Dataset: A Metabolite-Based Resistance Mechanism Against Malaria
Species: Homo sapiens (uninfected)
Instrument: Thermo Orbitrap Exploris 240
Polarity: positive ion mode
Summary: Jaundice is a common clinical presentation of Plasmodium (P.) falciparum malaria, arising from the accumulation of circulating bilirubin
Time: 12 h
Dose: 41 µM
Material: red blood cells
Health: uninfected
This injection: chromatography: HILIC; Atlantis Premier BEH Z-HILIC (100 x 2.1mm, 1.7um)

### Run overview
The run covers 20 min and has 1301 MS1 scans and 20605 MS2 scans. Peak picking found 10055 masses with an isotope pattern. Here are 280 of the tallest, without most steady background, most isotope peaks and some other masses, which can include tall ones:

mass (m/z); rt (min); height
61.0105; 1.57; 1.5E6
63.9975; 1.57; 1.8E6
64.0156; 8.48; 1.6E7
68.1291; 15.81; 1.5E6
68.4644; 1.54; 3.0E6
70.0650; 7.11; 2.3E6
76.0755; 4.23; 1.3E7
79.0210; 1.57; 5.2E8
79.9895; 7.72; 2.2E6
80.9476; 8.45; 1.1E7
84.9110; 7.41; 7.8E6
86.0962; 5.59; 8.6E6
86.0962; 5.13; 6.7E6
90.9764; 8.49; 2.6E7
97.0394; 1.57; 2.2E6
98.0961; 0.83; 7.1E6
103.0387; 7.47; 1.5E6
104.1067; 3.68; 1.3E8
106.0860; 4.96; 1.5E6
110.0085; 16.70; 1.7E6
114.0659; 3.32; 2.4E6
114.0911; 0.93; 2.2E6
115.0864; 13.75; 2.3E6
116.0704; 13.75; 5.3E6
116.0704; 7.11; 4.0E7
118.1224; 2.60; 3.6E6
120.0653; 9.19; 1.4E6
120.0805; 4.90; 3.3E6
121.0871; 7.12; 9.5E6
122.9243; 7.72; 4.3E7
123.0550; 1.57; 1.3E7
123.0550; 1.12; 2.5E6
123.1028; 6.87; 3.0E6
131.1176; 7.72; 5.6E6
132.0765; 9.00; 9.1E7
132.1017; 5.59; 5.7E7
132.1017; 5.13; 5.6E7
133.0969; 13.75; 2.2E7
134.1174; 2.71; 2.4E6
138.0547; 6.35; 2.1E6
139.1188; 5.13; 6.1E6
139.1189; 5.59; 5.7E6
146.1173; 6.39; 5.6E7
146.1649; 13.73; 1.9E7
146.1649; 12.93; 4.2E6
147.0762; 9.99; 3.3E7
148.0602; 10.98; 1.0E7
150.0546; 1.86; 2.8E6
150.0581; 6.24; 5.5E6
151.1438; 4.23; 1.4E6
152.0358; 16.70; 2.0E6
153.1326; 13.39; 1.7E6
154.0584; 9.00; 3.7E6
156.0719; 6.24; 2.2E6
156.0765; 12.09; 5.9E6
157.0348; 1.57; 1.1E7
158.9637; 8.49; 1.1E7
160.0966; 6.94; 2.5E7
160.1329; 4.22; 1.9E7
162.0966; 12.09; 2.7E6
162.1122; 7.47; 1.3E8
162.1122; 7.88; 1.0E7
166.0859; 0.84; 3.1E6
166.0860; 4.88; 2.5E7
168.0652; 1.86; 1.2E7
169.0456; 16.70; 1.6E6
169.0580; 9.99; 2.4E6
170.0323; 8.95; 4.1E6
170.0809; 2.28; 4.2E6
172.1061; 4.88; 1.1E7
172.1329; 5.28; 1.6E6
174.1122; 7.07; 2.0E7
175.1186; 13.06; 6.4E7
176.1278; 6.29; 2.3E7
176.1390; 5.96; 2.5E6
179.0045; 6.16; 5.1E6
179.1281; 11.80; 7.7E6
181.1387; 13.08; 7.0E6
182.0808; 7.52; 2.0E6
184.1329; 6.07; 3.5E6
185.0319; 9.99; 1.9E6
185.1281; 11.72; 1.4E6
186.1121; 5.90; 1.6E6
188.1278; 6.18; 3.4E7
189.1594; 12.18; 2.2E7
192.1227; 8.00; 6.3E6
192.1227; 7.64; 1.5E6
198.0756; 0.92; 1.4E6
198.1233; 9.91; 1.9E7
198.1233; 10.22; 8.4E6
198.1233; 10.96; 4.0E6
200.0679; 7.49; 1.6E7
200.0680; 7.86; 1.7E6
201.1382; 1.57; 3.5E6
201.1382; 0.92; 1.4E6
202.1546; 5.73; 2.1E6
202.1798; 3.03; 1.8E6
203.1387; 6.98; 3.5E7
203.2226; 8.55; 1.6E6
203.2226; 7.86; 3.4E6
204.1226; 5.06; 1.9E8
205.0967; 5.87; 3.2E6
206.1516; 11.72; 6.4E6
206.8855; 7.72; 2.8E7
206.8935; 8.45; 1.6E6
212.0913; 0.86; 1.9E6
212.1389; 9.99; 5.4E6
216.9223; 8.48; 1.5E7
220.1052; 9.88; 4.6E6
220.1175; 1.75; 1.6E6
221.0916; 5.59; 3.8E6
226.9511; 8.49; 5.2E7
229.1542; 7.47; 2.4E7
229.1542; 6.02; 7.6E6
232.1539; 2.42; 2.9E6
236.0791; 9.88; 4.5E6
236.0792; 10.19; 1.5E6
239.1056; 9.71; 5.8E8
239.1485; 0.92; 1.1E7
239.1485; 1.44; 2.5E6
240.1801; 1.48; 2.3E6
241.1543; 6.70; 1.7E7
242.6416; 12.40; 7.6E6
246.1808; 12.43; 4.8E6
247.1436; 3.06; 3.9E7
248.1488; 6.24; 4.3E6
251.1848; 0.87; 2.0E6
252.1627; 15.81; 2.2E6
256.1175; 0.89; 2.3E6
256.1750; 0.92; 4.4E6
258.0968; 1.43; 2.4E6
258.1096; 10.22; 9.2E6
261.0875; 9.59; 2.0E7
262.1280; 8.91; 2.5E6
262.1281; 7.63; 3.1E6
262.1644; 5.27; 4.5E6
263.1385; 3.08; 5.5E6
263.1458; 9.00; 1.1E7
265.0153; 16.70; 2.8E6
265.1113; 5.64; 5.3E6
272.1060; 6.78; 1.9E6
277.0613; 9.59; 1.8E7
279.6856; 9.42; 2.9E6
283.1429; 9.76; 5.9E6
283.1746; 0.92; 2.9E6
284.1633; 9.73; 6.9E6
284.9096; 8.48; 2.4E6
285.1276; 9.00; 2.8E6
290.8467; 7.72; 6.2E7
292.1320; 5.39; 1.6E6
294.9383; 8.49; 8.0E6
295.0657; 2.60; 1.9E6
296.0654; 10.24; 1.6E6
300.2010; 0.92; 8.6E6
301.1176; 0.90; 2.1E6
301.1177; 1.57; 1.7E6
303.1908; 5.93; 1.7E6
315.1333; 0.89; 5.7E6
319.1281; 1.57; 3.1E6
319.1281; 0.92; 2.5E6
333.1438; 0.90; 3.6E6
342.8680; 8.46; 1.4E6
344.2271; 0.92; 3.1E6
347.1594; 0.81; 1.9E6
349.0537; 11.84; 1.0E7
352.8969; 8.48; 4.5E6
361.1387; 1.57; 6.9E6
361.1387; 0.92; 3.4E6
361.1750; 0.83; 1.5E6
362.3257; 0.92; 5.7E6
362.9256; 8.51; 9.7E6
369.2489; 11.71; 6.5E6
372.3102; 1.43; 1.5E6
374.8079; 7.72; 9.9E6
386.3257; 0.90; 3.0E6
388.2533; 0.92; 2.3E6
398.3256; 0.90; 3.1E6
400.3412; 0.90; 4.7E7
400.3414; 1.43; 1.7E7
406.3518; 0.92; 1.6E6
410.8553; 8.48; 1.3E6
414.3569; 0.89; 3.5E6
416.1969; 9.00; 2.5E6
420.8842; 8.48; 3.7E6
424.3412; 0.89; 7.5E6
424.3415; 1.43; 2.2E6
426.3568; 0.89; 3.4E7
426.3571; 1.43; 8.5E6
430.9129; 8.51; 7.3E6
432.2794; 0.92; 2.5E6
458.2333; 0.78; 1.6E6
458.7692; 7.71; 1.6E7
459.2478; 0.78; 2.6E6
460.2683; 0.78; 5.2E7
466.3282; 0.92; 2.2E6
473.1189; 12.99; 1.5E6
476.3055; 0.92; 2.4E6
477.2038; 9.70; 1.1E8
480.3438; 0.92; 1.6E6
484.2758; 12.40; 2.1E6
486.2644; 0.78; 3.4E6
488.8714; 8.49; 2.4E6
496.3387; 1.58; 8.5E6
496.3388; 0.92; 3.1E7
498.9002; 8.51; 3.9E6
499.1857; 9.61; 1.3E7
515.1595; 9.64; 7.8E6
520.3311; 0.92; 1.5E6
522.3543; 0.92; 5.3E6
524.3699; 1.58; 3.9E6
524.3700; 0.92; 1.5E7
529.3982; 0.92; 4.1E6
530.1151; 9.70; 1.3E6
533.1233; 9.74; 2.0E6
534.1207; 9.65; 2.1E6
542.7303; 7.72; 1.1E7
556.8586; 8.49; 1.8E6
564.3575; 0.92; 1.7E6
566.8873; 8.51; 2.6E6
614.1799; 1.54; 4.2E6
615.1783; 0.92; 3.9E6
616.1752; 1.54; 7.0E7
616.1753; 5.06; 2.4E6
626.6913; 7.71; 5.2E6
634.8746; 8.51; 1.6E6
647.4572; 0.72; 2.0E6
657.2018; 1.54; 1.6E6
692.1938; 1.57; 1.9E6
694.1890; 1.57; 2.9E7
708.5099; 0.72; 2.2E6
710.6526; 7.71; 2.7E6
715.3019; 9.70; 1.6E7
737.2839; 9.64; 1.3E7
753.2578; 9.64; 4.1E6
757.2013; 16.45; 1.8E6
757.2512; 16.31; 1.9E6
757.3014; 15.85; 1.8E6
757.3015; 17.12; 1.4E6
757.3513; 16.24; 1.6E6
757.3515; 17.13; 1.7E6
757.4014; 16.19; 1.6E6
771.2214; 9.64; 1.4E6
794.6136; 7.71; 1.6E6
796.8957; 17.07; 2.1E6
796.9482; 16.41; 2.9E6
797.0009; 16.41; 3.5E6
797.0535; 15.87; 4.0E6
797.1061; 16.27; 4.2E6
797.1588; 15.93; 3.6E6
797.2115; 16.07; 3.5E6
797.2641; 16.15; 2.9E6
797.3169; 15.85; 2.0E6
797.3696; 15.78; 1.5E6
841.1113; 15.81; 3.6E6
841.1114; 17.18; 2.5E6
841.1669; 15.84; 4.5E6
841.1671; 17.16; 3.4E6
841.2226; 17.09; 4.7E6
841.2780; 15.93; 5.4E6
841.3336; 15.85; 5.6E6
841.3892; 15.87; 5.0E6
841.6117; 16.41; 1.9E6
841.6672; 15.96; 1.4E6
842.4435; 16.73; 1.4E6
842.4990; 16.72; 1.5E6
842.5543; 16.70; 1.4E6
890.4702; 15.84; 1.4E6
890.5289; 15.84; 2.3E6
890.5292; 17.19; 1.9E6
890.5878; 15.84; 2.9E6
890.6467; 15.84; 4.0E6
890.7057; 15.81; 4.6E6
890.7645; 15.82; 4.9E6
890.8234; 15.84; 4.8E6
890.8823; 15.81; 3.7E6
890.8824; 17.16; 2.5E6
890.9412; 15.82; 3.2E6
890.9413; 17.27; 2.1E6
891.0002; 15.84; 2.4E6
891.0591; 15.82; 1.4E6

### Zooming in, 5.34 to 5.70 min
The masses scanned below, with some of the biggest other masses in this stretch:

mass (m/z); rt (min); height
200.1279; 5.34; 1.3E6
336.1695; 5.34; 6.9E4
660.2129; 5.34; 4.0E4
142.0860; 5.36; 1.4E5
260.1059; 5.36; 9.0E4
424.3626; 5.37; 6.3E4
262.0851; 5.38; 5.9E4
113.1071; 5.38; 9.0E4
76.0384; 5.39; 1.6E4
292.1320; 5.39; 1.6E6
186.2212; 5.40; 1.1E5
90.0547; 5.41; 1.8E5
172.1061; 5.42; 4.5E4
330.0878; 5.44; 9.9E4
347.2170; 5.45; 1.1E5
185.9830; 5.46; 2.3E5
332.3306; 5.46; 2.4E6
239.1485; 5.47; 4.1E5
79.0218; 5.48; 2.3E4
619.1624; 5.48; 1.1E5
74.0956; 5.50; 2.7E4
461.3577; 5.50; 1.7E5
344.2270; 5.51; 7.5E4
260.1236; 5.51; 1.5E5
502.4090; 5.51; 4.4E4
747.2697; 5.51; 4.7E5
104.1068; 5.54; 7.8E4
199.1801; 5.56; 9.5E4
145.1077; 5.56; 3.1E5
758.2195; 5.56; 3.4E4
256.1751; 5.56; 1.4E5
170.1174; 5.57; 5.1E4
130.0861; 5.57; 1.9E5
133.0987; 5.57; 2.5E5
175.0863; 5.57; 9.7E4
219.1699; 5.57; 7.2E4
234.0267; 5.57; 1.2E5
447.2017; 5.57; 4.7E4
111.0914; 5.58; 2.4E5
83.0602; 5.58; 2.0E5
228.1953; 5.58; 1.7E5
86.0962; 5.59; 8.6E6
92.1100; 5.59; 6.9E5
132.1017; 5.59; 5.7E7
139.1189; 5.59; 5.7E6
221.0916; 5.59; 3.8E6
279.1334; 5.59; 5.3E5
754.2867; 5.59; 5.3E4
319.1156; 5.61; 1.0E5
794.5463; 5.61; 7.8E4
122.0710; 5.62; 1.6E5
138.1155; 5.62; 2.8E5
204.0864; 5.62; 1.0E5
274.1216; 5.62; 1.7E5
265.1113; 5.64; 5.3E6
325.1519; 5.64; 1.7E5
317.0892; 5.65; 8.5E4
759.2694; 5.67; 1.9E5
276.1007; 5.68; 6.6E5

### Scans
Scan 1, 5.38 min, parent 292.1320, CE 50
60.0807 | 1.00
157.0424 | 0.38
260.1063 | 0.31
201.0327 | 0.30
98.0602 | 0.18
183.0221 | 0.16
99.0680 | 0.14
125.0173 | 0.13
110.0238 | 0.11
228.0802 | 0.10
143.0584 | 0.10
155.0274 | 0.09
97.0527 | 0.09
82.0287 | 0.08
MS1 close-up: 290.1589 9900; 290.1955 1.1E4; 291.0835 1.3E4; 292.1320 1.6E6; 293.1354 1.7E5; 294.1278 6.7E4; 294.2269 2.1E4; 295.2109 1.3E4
Losses from the precursor: CH4O to 260.1063. Formula candidates: C11H22N3O4S+, score 0.51. Top candidate: [M+H]+ of C11H21N3O4S. If C11H22N3O4S+: peaks explained: 260.1063 C10H18N3O3S+, 228.0802 C9H14N3O2S+, 157.0424 C6H9N2OS+, 155.0274 C6H7N2OS+, 125.0173 C5H5N2S+, 110.0238 C5H4NO2+, 98.0602 C5H8NO+, 82.0287 C4H4NO+, 60.0807 C3H10N+.

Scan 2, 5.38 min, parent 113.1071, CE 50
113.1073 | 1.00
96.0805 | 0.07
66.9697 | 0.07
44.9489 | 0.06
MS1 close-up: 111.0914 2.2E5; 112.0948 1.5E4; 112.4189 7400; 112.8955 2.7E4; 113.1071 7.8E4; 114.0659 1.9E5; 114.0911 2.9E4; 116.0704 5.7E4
Likely formula C6H12N2 ([M+H]+, ion C6H13N2+).

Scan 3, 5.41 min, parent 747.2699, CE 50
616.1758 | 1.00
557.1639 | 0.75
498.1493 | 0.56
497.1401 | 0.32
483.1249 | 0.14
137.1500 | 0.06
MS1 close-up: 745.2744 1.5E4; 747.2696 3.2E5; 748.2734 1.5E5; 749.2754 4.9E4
Formula candidates: C34H43N4O15+, score 0.10.

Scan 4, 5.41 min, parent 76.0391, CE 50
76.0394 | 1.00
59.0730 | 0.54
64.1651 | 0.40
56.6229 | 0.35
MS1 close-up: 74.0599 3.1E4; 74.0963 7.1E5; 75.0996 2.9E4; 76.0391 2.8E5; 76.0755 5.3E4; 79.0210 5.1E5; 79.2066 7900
Ion formula C2H6NO2+; adduct and structure open. This scan alone may not settle the call.

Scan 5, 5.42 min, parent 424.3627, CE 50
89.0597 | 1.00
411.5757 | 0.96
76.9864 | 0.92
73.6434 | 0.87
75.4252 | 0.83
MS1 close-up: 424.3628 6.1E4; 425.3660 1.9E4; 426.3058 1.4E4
Best ion formula, uncertain: C22H50NO6+. This scan alone may not settle the call. Much of the strong signal is not assigned to this ion.

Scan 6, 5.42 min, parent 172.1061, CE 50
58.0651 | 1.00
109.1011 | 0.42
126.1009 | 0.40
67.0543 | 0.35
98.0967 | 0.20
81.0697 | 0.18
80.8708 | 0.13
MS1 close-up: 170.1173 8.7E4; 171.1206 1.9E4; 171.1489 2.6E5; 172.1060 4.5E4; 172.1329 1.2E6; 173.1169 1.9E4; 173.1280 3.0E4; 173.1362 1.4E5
Losses from the precursor: CH2O2 to 126.1009. Small ions: 58.0651 C3H8N+. The spectrum may be mixed.

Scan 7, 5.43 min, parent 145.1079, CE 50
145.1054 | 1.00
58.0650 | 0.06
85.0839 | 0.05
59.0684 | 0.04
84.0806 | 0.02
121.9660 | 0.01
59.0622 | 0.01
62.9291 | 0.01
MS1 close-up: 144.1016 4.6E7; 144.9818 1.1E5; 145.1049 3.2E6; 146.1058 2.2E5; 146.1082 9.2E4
Small ions: 84.0806 C5H10N+, 58.0650 C3H8N+.

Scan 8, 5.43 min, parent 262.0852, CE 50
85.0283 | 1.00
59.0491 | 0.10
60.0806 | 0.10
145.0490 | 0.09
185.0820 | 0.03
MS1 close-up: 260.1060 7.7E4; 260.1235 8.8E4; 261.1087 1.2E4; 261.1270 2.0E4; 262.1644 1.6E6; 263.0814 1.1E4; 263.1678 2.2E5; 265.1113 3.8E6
Formula candidates: C9H16N3O4S+, score 0.78; C17H12NO2+, score 0.22. Top candidate: [M+H]+ of C9H15N3O4S. If C9H16N3O4S+: fragments: 145.0490 C6H9O4+, 85.0283 C4H5O2+, 60.0806 C3H10N+, 59.0491 C3H7O+. The spectrum may be mixed.

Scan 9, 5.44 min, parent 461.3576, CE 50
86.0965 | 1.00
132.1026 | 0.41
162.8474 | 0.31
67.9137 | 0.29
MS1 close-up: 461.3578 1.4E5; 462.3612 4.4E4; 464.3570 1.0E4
Best ion formula, uncertain: C24H49N2O6+. Estimated probability 0.89. Likely class: Carboxylic acids and derivatives.
Peak formulas, by exact mass: m/z 86.0965 C5H12N+ | m/z 132.1026 C6H14NO2+

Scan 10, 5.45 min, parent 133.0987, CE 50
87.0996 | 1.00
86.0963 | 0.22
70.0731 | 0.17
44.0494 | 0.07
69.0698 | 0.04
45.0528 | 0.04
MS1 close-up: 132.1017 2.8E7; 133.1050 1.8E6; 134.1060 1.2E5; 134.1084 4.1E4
Small ions: 86.0963 C5H12N+, 44.0494 C2H6N+. The spectrum may be mixed.

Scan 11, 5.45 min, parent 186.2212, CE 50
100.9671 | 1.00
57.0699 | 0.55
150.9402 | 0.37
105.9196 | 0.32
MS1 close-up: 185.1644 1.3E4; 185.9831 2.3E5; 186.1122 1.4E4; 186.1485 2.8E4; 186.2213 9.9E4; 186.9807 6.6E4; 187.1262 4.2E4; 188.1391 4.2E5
Ion formula C12H28N+; adduct and structure open. Much of the strong signal is not assigned to this ion. The spectrum may be mixed.

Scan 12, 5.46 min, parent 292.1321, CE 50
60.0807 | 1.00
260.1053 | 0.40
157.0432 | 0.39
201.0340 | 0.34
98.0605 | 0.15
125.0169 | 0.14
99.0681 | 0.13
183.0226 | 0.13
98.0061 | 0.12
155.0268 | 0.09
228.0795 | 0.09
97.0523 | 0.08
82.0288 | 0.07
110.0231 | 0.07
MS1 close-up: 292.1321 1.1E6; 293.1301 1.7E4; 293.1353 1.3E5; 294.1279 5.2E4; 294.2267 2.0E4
Losses from the precursor: CH4O to 260.1053. Formula candidates: C11H22N3O4S+, score 0.78. Top candidate: [M+H]+ of C11H21N3O4S. If C11H22N3O4S+: peaks explained: 260.1053 C10H18N3O3S+, 228.0795 C9H14N3O2S+, 157.0432 C6H9N2OS+, 155.0268 C6H7N2OS+, 125.0169 C5H5N2S+, 110.0231 C5H4NO2+, 98.0605 C5H8NO+, 98.0061 C4H4NS+, 82.0288 C4H4NO+, 60.0807 C3H10N+.

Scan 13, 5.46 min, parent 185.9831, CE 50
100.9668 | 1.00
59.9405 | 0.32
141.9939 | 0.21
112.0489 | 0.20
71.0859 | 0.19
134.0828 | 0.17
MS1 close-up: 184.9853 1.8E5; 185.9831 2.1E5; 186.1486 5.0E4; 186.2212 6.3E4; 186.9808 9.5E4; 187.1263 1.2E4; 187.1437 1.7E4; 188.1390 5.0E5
Likely inorganic or metal-containing ion. This scan alone may not settle the call. Estimated probability 0.78.

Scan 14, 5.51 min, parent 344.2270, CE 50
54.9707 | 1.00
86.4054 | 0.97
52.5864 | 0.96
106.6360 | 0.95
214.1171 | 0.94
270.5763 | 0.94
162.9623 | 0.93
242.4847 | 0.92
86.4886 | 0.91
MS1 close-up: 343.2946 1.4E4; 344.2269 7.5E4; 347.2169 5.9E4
Best ion formula, uncertain: C14H34NO8+. This scan alone may not settle the call. Much of the strong signal is not assigned to this ion.

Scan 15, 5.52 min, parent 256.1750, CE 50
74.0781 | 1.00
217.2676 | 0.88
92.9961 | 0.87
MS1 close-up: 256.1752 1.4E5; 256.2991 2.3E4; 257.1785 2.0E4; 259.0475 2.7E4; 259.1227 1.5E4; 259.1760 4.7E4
Ion formula C10H26NO6+; adduct and structure open. Another ion of the same compound would help confirm this.

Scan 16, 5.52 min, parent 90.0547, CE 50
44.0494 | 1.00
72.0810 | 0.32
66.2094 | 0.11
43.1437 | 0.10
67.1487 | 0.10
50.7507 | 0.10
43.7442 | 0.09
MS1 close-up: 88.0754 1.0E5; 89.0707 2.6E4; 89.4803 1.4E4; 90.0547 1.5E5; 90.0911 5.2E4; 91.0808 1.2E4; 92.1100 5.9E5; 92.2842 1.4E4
[M+H]+ of C3H7NO2; best candidate, uncertain: Alanine, CC(N)C(=O)O. Estimated probability 0.51. Likely class: Carboxylic acids and derivatives.
Peak formulas, by exact mass: m/z 44.0494 C2H6N+ (CH2O2 lost)
Chance of each structure for C3H7NO2 [M+H]+: Alanine, CC(N)C(=O)O 51% | Sarcosine, CNCC(=O)O 13% | something else 36%

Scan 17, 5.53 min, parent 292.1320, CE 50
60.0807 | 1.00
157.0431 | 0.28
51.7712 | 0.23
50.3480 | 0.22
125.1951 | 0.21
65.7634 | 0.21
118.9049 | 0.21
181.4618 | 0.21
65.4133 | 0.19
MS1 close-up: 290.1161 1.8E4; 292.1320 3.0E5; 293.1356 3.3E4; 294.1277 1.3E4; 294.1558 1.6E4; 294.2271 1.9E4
Best ion formula, uncertain: C11H22N3O4S+. Much of the strong signal is not assigned to this ion.

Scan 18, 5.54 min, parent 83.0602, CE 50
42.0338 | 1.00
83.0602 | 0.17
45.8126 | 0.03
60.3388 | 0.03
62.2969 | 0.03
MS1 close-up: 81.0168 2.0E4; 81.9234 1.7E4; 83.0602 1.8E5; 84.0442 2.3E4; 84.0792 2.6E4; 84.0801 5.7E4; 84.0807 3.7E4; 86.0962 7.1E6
Ion formula C4H7N2+; adduct and structure open. This scan alone may not settle the call. Estimated probability 0.98.
Peak formulas, by exact mass: m/z 42.0338 C2H4N+ (C2H3N lost) | m/z 83.0602 precursor

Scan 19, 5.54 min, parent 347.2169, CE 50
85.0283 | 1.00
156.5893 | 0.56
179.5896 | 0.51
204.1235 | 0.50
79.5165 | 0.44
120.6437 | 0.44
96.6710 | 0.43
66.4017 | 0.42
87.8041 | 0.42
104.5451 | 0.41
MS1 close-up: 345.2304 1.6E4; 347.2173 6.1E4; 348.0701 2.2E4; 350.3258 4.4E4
Ion formula C16H31N2O6+; adduct and structure open. Much of the strong signal is not assigned to this ion.

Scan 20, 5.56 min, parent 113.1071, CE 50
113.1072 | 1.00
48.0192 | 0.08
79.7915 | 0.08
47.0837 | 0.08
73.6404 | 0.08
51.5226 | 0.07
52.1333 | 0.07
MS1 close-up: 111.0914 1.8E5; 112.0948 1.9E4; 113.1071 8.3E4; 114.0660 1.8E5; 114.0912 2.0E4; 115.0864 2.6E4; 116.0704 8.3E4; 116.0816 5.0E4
Best ion formula, uncertain: C6H13N2+. Another ion of the same compound would help confirm this.

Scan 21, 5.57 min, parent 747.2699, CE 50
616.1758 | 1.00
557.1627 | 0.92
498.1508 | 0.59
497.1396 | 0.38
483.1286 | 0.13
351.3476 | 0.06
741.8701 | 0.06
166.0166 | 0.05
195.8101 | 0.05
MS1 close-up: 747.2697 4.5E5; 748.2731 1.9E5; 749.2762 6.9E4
Formula candidates: C34H43N4O15+, score 0.08.

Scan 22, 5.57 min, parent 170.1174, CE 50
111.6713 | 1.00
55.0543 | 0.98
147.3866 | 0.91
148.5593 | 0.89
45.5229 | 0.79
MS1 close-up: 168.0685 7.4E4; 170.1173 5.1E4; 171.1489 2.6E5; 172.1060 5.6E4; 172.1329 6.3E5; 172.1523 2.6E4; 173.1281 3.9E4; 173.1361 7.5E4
Ion formula C9H16NO2+; adduct and structure open. This scan alone may not settle the call. Much of the strong signal is not assigned to this ion.

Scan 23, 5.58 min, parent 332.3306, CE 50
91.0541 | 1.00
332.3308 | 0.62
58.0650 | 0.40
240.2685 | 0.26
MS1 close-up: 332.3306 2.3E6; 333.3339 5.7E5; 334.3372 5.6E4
[M]+ of C23H42N: Benzyl-dimethyl-tetradecylammonium, CCCCCCCCCCCCCC[N+](C)(C)Cc1ccccc1, or an isomer much like it. Estimated probability 0.97. Likely class: Benzene and substituted derivatives.
Peak formulas, by exact mass: m/z 58.0650 C3H8N+ | m/z 91.0541 C7H7+ | m/z 240.2685 C16H34N+ (C7H8 lost) | m/z 332.3308 precursor

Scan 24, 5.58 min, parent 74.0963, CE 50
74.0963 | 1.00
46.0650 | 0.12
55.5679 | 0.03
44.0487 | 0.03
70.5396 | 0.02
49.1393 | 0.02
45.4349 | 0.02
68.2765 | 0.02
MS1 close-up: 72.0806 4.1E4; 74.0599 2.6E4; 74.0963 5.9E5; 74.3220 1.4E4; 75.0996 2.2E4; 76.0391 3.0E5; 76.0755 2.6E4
Ion formula C4H12N+; adduct and structure open. Estimated probability 0.98. Likely class: Organonitrogen compounds. This scan alone may not settle the call.
Peak formulas, by exact mass: m/z 44.0487 C2H6N+ (C2H6 lost) | m/z 46.0650 C2H8N+ (C2H4 lost) | m/z 74.0963 precursor

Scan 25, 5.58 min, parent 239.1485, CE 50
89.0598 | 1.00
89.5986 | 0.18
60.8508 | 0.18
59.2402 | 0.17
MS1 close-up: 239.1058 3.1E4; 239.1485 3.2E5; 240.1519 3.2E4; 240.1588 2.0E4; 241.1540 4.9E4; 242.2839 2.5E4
Likely formula C10H22O6 ([M+H]+, ion C10H23O6+). This scan alone may not settle the call. Estimated probability 0.83.
Peak formulas, by exact mass: m/z 89.0598 C4H9O2+ (C6H14O4 lost)
Chance of each structure for C10H22O6 [M+H]+: pentaethylene glycol, OCCOCCOCCOCCOCCO 43% | something else 57%

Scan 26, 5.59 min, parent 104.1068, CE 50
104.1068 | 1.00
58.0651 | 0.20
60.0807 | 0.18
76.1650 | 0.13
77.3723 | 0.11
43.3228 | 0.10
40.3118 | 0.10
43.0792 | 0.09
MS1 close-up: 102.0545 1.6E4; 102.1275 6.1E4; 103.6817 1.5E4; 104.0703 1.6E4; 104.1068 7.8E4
Choline, C[N+](C)(C)CCO; C5H14NO, [M]+. No standard was run.

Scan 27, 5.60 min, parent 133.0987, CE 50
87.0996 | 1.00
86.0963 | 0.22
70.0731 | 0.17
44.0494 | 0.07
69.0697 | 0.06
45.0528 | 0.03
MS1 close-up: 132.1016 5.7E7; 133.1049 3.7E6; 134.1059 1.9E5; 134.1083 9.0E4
Small ions: 86.0963 C5H12N+, 69.0697 C5H9+, 44.0494 C2H6N+. The spectrum may be mixed.

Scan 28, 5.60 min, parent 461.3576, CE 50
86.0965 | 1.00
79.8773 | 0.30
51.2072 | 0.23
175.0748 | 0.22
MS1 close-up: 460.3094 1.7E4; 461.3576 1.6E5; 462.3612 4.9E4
Best ion formula, uncertain: C24H49N2O6+. Estimated probability 0.51.
Peak formulas, by exact mass: m/z 86.0965 C5H12N+ | m/z 175.0748 C11H11O2+

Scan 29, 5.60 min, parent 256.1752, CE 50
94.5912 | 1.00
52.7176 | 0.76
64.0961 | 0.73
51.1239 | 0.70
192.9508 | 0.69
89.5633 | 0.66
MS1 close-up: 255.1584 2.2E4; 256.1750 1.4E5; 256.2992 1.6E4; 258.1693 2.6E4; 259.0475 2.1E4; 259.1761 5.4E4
Best ion formula, uncertain: C10H26NO6+. Another ion of the same compound would help confirm this. Much of the strong signal is not assigned to this ion.

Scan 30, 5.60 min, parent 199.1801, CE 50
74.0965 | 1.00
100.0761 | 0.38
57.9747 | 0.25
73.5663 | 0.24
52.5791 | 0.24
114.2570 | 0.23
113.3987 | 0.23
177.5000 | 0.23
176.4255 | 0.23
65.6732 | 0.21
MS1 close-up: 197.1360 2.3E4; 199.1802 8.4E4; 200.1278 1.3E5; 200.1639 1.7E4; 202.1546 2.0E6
Likely formula C11H22N2O ([M+H]+, ion C11H23N2O+). Much of the strong signal is not assigned to this ion.

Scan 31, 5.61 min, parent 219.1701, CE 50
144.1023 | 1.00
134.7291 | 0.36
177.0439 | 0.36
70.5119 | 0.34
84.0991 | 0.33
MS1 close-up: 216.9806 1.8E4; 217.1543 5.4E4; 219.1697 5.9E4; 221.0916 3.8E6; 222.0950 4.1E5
Best ion formula, uncertain: C10H23N2O3+. Much of the strong signal is not assigned to this ion.

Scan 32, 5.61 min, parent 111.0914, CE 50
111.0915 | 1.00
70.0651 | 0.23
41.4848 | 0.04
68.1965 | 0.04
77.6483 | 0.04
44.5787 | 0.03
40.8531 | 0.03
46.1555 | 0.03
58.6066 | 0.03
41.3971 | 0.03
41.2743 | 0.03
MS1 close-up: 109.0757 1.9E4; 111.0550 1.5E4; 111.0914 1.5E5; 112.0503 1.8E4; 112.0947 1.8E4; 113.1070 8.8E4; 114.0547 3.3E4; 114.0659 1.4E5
Ion formula C6H11N2+; adduct and structure open. This scan alone may not settle the call.

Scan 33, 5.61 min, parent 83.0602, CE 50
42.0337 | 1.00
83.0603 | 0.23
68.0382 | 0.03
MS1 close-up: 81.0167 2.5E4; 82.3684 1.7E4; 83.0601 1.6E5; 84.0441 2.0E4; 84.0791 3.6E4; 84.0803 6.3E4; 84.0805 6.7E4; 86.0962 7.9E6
Ion formula C4H7N2+; adduct and structure open. Estimated probability 1.00.
Peak formulas, by exact mass: m/z 42.0337 C2H4N+ (C2H3N lost) | m/z 83.0603 precursor

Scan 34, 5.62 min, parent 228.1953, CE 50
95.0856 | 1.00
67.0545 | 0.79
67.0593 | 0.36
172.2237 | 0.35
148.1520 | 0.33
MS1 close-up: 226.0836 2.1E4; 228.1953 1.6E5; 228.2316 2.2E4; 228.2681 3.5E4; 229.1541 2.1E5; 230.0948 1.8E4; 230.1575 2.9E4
Ion formula C13H26NO2+; adduct and structure open. Estimated probability 0.99.
Peak formulas, by exact mass: m/z 67.0545 C5H7+ (C8H19NO2 lost) | m/z 95.0856 C7H11+ (C6H15NO2 lost)

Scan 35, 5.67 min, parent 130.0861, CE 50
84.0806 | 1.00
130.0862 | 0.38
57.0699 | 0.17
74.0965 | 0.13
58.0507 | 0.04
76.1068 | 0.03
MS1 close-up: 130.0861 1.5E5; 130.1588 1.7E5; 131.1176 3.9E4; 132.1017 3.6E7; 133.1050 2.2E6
Likely formula C6H11NO2 ([M+H]+, ion C6H12NO2+). Estimated probability 0.83. The spectrum may be mixed.
Peak formulas, by exact mass: m/z 57.0699 C4H9+ (C2H3NO2 lost) | m/z 74.0965 C4H12N+ (C2O2 lost) | m/z 84.0806 C5H10N+ (CH2O2 lost) | m/z 130.0862 precursor
Chance of each structure for C6H11NO2 [M+H]+: cycloleucine, NC1(C(=O)O)CCCC1 37% | something else 63%

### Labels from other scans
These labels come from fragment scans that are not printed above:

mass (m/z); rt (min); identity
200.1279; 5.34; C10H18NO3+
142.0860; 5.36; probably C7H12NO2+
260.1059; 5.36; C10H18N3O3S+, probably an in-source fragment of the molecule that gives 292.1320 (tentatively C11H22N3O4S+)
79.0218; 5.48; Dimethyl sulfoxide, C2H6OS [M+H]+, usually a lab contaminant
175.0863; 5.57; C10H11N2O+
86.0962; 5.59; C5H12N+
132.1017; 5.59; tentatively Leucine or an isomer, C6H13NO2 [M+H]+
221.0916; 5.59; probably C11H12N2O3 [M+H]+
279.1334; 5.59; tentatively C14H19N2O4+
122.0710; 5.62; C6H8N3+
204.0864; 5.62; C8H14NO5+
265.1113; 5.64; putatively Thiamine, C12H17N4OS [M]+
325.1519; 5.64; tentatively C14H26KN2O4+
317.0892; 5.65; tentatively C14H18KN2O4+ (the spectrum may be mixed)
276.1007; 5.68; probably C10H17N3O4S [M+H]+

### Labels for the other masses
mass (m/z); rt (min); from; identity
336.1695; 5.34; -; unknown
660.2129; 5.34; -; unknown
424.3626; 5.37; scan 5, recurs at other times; tentatively C22H50NO6+ (the spectrum may be mixed) (perhaps background, or a peak's tail)
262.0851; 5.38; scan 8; unknown
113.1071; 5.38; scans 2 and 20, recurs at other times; probably C6H12N2 [M+H]+ (perhaps background, or a peak's tail)
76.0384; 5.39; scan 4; probably C2H6NO2+
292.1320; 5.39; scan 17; tentatively C11H22N3O4S+ (the spectrum may be mixed)
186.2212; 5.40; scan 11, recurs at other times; probably C12H28N+ (the spectrum may be mixed) (perhaps background, or a peak's tail)
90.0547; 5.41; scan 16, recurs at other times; tentatively Alanine, C3H7NO2 [M+H]+ (perhaps background, or a peak's tail)
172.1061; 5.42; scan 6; unknown
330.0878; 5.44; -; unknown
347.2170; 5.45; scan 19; probably C16H31N2O6+ (the spectrum may be mixed)
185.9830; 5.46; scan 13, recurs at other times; probably an inorganic or metal-containing ion (perhaps background, or a peak's tail)
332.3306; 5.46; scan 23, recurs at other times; Benzyl-dimethyl-tetradecylammonium or an isomer, C23H42N [M]+, usually a lab contaminant (perhaps background, or a peak's tail)
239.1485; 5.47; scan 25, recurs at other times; probably C10H22O6 [M+H]+ (perhaps background, or a peak's tail)
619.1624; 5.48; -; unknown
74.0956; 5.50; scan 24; probably C4H12N+
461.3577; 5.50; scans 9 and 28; tentatively C24H49N2O6+
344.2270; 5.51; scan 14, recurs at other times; tentatively C14H34NO8+ (the spectrum may be mixed) (perhaps background, or a peak's tail)
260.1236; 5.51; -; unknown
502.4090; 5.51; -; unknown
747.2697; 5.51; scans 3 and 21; unknown
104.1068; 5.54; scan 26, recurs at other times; likely Choline, C5H14NO [M]+ (perhaps background, or a peak's tail)
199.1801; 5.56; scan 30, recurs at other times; probably C11H22N2O [M+H]+ (the spectrum may be mixed) (perhaps background, or a peak's tail)
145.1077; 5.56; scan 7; unknown
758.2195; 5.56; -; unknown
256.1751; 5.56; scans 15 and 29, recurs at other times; probably C10H26NO6+ (perhaps background, or a peak's tail)
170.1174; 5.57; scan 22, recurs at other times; probably C9H16NO2+ (the spectrum may be mixed) (perhaps background, or a peak's tail)
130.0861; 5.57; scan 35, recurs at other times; probably C6H11NO2 [M+H]+ (the spectrum may be mixed) (perhaps background, or a peak's tail)
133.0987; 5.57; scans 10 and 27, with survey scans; probably an isotope peak of 132.1017
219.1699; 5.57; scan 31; tentatively C10H23N2O3+ (the spectrum may be mixed)
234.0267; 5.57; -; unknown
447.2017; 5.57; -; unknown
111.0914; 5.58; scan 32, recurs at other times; probably C6H11N2+ (perhaps background, or a peak's tail)
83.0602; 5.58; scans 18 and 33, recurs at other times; probably C4H7N2+ (perhaps background, or a peak's tail)
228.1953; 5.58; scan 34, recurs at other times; C13H26NO2+ (perhaps background, or a peak's tail)
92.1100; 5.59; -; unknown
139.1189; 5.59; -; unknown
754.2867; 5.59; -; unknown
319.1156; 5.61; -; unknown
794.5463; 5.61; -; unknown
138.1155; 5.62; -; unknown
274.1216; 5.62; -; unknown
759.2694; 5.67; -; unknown